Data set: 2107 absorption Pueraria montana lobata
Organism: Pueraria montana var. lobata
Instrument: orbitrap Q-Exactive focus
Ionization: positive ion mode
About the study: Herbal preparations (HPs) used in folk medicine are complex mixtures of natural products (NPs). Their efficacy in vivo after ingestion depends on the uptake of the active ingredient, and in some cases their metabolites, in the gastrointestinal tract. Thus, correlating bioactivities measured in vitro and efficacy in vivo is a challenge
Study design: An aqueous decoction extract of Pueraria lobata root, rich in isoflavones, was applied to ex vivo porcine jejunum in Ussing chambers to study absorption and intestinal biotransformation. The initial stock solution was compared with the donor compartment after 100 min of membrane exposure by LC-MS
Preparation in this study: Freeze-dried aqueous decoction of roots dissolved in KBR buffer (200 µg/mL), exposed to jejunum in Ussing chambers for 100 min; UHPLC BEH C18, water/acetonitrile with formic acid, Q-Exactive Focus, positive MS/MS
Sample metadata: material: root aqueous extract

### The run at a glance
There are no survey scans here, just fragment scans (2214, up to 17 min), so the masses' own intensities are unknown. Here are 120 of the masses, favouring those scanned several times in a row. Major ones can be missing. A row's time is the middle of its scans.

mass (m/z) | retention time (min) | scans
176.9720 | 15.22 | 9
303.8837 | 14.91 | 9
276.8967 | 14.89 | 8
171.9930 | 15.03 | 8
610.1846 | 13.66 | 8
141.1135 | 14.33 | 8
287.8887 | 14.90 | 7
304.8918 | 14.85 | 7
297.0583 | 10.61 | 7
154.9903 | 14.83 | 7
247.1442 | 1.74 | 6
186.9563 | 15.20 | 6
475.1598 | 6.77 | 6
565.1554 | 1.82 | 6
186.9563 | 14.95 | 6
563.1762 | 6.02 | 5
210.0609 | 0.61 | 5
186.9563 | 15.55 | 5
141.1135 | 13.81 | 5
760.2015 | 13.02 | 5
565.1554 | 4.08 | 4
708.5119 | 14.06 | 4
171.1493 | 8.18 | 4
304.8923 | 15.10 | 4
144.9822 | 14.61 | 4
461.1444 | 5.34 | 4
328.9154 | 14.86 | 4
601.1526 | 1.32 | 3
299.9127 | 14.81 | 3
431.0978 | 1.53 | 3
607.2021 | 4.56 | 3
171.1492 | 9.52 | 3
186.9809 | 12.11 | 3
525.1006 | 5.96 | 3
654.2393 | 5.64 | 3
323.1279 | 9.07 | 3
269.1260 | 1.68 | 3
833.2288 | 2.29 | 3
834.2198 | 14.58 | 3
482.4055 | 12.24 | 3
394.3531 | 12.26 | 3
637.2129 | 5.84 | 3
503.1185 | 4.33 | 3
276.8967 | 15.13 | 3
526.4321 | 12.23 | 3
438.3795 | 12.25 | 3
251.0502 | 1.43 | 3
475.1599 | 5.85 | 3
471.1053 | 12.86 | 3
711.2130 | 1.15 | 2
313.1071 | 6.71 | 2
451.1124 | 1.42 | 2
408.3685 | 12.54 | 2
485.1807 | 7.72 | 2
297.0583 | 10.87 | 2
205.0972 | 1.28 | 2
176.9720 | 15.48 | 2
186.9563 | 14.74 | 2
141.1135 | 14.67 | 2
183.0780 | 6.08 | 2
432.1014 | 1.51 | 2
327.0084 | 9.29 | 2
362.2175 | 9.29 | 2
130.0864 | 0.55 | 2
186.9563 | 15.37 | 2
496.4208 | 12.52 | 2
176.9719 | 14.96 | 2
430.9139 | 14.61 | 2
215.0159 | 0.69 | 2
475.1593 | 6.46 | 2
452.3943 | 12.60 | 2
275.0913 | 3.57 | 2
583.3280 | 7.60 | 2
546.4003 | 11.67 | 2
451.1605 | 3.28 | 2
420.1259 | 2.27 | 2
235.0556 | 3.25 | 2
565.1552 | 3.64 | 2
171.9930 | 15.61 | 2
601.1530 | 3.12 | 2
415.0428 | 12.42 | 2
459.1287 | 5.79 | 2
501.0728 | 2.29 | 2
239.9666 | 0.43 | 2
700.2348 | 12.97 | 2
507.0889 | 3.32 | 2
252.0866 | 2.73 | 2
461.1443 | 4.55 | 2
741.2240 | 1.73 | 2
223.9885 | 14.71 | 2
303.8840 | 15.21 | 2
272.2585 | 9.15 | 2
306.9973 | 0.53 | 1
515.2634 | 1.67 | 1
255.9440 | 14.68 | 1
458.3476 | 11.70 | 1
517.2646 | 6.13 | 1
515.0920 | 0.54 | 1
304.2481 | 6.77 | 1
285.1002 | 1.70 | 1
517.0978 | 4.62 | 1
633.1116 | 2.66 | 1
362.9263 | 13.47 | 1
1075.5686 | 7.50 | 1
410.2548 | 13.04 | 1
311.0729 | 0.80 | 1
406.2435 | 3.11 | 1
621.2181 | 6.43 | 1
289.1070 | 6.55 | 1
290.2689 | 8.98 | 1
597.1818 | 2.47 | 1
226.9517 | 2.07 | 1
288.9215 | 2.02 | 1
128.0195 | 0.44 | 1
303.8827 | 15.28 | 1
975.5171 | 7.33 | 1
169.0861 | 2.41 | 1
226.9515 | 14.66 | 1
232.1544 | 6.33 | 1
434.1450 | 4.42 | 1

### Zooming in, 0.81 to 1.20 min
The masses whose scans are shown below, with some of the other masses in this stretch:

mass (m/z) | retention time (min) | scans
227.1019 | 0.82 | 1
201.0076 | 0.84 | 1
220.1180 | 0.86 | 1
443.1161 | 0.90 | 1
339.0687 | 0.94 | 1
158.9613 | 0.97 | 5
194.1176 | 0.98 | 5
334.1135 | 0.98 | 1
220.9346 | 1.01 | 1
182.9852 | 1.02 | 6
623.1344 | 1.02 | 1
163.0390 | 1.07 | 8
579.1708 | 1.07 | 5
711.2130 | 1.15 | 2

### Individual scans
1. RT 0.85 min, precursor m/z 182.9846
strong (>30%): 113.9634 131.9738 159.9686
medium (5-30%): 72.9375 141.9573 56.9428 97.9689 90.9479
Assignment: Reads as inorganic or metal-containing ion. (p = 0.80)

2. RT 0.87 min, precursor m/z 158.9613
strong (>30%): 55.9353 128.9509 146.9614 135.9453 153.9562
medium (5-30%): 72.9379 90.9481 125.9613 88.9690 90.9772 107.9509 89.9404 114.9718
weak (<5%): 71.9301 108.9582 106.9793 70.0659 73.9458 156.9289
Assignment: Reads as salt cluster ion. (p = 0.80)

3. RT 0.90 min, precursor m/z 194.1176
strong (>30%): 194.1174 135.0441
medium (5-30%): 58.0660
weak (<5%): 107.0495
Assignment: Tentatively (4-carboxyphenyl)methyl-trimethylazanium, C[N+](C)(C)Cc1ccc(C(=O)O)cc1 (C11H16NO2, [M]+). (p = 0.58).
Peaks: 194.1174 precursor | 135.0441 C8H7O2+ (loss of C3H9N) | 107.0495 C7H7O+ (loss of C4H9NO) | 58.0660 C3H8N+ (loss of C8H8O2)
Structure candidates for C11H16NO2 [M]+, most likely first: 58% (4-carboxyphenyl)methyl-trimethylazanium, C[N+](C)(C)Cc1ccc(C(=O)O)cc1 | 6% (3-carboxyphenyl)methyl-trimethylazanium, C[N+](C)(C)Cc1cccc(C(=O)O)c1 | 36% something else

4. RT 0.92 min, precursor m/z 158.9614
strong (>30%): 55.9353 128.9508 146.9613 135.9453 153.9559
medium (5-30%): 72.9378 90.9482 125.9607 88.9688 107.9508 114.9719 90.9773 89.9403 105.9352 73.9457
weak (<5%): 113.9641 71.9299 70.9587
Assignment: Reads as salt cluster ion. (p = 0.80)

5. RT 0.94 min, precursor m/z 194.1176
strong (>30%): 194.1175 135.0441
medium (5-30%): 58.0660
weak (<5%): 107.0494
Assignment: Tentatively (4-carboxyphenyl)methyl-trimethylazanium, C[N+](C)(C)Cc1ccc(C(=O)O)cc1 (C11H16NO2, [M]+). (p = 0.58).
Peaks: 194.1175 precursor | 135.0441 C8H7O2+ (loss of C3H9N) | 107.0494 C7H7O+ (loss of C4H9NO) | 58.0660 C3H8N+ (loss of C8H8O2)
Structure candidates for C11H16NO2 [M]+, most likely first: 58% (4-carboxyphenyl)methyl-trimethylazanium, C[N+](C)(C)Cc1ccc(C(=O)O)cc1 | 6% (3-carboxyphenyl)methyl-trimethylazanium, C[N+](C)(C)Cc1cccc(C(=O)O)c1 | 36% something else

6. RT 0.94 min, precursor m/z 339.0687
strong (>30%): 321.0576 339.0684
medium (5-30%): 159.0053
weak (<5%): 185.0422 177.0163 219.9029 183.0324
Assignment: C13H16NaO9+; most likely C13H16O9 as [M+Na]+. No structure assigned. (p = 0.98).
Peaks: 339.0684 precursor | 321.0576 C13H14NaO8+ (loss of H2O) | 185.0422 C6H10NaO5+ (loss of C7H6O4) | 159.0053 C7H4NaO3+ (loss of C6H12O6)

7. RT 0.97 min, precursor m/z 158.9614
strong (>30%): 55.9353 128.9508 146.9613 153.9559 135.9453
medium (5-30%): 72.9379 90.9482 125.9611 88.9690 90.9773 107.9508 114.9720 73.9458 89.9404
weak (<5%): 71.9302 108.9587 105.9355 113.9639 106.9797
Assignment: Reads as salt cluster ion. (p = 0.80)

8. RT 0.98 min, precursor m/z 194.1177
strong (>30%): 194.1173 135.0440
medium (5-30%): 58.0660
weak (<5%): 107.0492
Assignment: Tentatively (4-carboxyphenyl)methyl-trimethylazanium, C[N+](C)(C)Cc1ccc(C(=O)O)cc1 (C11H16NO2, [M]+). (p = 0.58).
Peaks: 194.1173 precursor | 135.0440 C8H7O2+ (loss of C3H9N) | 107.0492 C7H7O+ (loss of C4H9NO) | 58.0660 C3H8N+ (loss of C8H8O2)
Structure candidates for C11H16NO2 [M]+, most likely first: 58% (4-carboxyphenyl)methyl-trimethylazanium, C[N+](C)(C)Cc1ccc(C(=O)O)cc1 | 6% (3-carboxyphenyl)methyl-trimethylazanium, C[N+](C)(C)Cc1cccc(C(=O)O)c1 | 36% something else

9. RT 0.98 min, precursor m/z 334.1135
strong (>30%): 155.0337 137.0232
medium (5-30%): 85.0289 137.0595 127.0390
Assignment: Elutes with scan 6, and the two masses fit one molecule, C13H16O9, as [M+Na]+ there and [M+NH4]+ here. The ion is then C13H20NO9+.
Peaks: 155.0337 C7H7O4+ (loss of C6H13NO5) | 137.0595 C8H9O2+ (loss of C5H11NO7) | 137.0232 C7H5O3+ (loss of C6H15NO6) | 127.0390 C6H7O3+ | 85.0289 C4H5O2+

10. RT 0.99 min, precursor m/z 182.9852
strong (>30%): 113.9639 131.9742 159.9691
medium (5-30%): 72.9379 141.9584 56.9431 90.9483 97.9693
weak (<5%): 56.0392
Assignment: Reads as inorganic or metal-containing ion. (p = 0.80)

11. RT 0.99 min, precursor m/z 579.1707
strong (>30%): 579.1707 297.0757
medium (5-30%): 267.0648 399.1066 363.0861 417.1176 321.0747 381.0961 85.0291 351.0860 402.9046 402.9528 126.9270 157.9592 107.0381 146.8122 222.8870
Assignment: C27H31O14+; most likely C27H30O14 as [M+H]+. No structure assigned. (p = 0.96). Likely class: Flavonoids.
Peaks: 579.1707 precursor | 417.1176 C21H21O9+ (loss of C6H10O5) | 399.1066 C21H19O8+ (loss of C6H12O6) | 381.0961 C21H17O7+ (loss of C6H14O7) | 351.0860 C20H15O6+ | 297.0757 C17H13O5+ | 267.0648 C16H11O4+ | 85.0291 C4H5O2+

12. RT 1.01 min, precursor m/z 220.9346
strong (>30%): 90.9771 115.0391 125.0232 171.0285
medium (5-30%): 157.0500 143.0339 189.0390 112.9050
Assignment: Not annotated.

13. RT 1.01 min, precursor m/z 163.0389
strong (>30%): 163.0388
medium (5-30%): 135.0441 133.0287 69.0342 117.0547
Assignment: Composition C9H7O3+; not identified further. Possibly formed in the source. (p = 0.99).
Peaks: 163.0388 precursor | 135.0441 C8H7O2+ (loss of CO) | 133.0287 C8H5O2+ (loss of CH2O)

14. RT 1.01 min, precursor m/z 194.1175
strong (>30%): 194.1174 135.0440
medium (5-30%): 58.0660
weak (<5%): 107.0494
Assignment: Tentatively (4-carboxyphenyl)methyl-trimethylazanium, C[N+](C)(C)Cc1ccc(C(=O)O)cc1 (C11H16NO2, [M]+). (p = 0.58).
Peaks: 194.1174 precursor | 135.0440 C8H7O2+ (loss of C3H9N) | 107.0494 C7H7O+ (loss of C4H9NO) | 58.0660 C3H8N+ (loss of C8H8O2)
Structure candidates for C11H16NO2 [M]+, most likely first: 58% (4-carboxyphenyl)methyl-trimethylazanium, C[N+](C)(C)Cc1ccc(C(=O)O)cc1 | 6% (3-carboxyphenyl)methyl-trimethylazanium, C[N+](C)(C)Cc1cccc(C(=O)O)c1 | 36% something else

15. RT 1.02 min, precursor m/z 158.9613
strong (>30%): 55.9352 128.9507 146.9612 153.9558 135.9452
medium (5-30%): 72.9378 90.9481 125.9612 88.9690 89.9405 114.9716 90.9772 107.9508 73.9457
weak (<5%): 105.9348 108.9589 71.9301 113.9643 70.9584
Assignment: Reads as inorganic or metal-containing ion. (p = 0.80)

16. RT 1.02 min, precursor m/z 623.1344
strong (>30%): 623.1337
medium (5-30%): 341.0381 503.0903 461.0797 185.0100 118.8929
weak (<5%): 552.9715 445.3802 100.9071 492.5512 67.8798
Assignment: Candidate ion formulas, none certain: C38H23O9+ 0.25.

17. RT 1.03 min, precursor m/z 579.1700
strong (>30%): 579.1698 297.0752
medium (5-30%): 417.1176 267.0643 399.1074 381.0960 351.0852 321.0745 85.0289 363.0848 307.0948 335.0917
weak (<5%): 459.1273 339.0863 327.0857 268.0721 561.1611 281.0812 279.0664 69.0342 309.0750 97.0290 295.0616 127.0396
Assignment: C27H31O14+; most likely C27H30O14 as [M+H]+. No structure assigned. (p = 0.97).
Peaks: 579.1698 precursor | 561.1611 C27H29O13+ (loss of H2O) | 459.1273 C23H23O10+ (loss of C4H8O4) | 417.1176 C21H21O9+ (loss of C6H10O5) | 399.1074 C21H19O8+ (loss of C6H12O6) | 381.0960 C21H17O7+ (loss of C6H14O7) | 339.0863 C19H15O6+ | 335.0917 C20H15O5+ | 327.0857 C18H15O6+ | 309.0750 C18H13O5+ | 297.0752 C17H13O5+ | 281.0812 C17H13O4+ | 267.0643 C16H11O4+ | 97.0290 C5H5O2+ | 85.0289 C4H5O2+ | 69.0342 C4H5O+

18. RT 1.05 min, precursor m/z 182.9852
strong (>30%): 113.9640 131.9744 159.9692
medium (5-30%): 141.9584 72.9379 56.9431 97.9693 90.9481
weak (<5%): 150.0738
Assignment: Reads as inorganic or metal-containing ion. (p = 0.80)

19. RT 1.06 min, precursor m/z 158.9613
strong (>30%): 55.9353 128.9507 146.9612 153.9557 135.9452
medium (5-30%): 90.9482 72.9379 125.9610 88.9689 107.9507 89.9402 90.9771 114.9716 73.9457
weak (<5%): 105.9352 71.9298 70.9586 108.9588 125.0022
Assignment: Reads as salt cluster ion. (p = 0.80)

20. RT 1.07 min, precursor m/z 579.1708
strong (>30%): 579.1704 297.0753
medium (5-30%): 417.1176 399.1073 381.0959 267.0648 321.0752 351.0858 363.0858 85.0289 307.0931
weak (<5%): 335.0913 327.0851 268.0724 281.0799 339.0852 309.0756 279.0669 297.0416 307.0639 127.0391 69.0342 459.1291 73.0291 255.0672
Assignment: Composition C27H31O14+; not identified further. (p = 1.00).
Peaks: 579.1704 precursor | 417.1176 C21H21O9+ (loss of C6H10O5) | 399.1073 C21H19O8+ (loss of C6H12O6) | 381.0959 C21H17O7+ (loss of C6H14O7) | 351.0858 C20H15O6+ | 335.0913 C20H15O5+ | 321.0752 C19H13O5+ | 309.0756 C18H13O5+ | 297.0753 C17H13O5+ | 281.0799 C17H13O4+ | 267.0648 C16H11O4+ | 127.0391 C6H7O3+ | 85.0289 C4H5O2+ | 69.0342 C4H5O+

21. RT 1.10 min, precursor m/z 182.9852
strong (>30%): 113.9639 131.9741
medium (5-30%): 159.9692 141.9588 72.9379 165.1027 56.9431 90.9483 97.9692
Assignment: Reads as inorganic or metal-containing ion. (p = 0.80)

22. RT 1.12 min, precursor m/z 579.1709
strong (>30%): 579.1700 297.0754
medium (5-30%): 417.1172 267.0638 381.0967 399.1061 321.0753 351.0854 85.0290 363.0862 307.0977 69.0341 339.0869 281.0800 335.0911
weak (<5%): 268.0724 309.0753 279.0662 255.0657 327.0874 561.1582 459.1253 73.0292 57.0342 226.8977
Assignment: Composition C27H31O14+; not identified further. (p = 1.00).
Peaks: 579.1700 precursor | 417.1172 C21H21O9+ (loss of C6H10O5) | 381.0967 C21H17O7+ (loss of C6H14O7) | 351.0854 C20H15O6+ | 339.0869 C19H15O6+ | 335.0911 C20H15O5+ | 321.0753 C19H13O5+ | 309.0753 C18H13O5+ | 297.0754 C17H13O5+ | 281.0800 C17H13O4+ | 255.0657 C15H11O4+ | 85.0290 C4H5O2+ | 69.0341 C4H5O+

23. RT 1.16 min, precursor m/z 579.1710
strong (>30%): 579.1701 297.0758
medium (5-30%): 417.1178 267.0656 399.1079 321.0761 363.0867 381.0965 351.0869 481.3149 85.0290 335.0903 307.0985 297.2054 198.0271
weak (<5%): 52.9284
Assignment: Composition C27H31O14+; not identified further. (p = 1.00). Likely class: Flavonoids.
Peaks: 579.1701 precursor | 417.1178 C21H21O9+ (loss of C6H10O5) | 399.1079 C21H19O8+ (loss of C6H12O6) | 381.0965 C21H17O7+ (loss of C6H14O7) | 351.0869 C20H15O6+ | 321.0761 C19H13O5+ | 297.0758 C17H13O5+ | 267.0656 C16H11O4+ | 85.0290 C4H5O2+

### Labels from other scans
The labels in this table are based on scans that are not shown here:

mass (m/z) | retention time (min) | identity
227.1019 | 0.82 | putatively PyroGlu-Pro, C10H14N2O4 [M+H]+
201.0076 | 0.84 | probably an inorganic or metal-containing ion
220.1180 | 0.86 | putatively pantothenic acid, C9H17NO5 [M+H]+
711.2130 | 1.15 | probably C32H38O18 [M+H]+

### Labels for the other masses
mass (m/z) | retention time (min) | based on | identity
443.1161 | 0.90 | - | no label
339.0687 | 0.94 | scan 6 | probably C13H16O9 [M+Na]+
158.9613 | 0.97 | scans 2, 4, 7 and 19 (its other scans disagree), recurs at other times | probably a salt cluster ion (perhaps background, or a peak's tail)
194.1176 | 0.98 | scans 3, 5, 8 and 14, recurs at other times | tentatively (4-carboxyphenyl)methyl-trimethylazanium, C11H16NO2 [M]+, usually a lab contaminant (perhaps background, or a peak's tail)
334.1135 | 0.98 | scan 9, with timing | probably [M+NH4]+ of the molecule that gives 339.0687 (C13H16O9)
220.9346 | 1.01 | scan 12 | no label
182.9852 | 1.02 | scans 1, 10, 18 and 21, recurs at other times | probably an inorganic or metal-containing ion (perhaps background, or a peak's tail)
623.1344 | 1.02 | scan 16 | no label
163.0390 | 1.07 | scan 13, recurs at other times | C9H7O3+ (perhaps background, or a peak's tail)
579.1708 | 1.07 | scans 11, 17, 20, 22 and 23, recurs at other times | probably C27H30O14 [M+H]+ (perhaps background, or a peak's tail)

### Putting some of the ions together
- At 0.94 min, 2 masses probably come from one molecule, C13H16O9: 339.0687 [M+Na]+ and 334.1135 [M+NH4]+.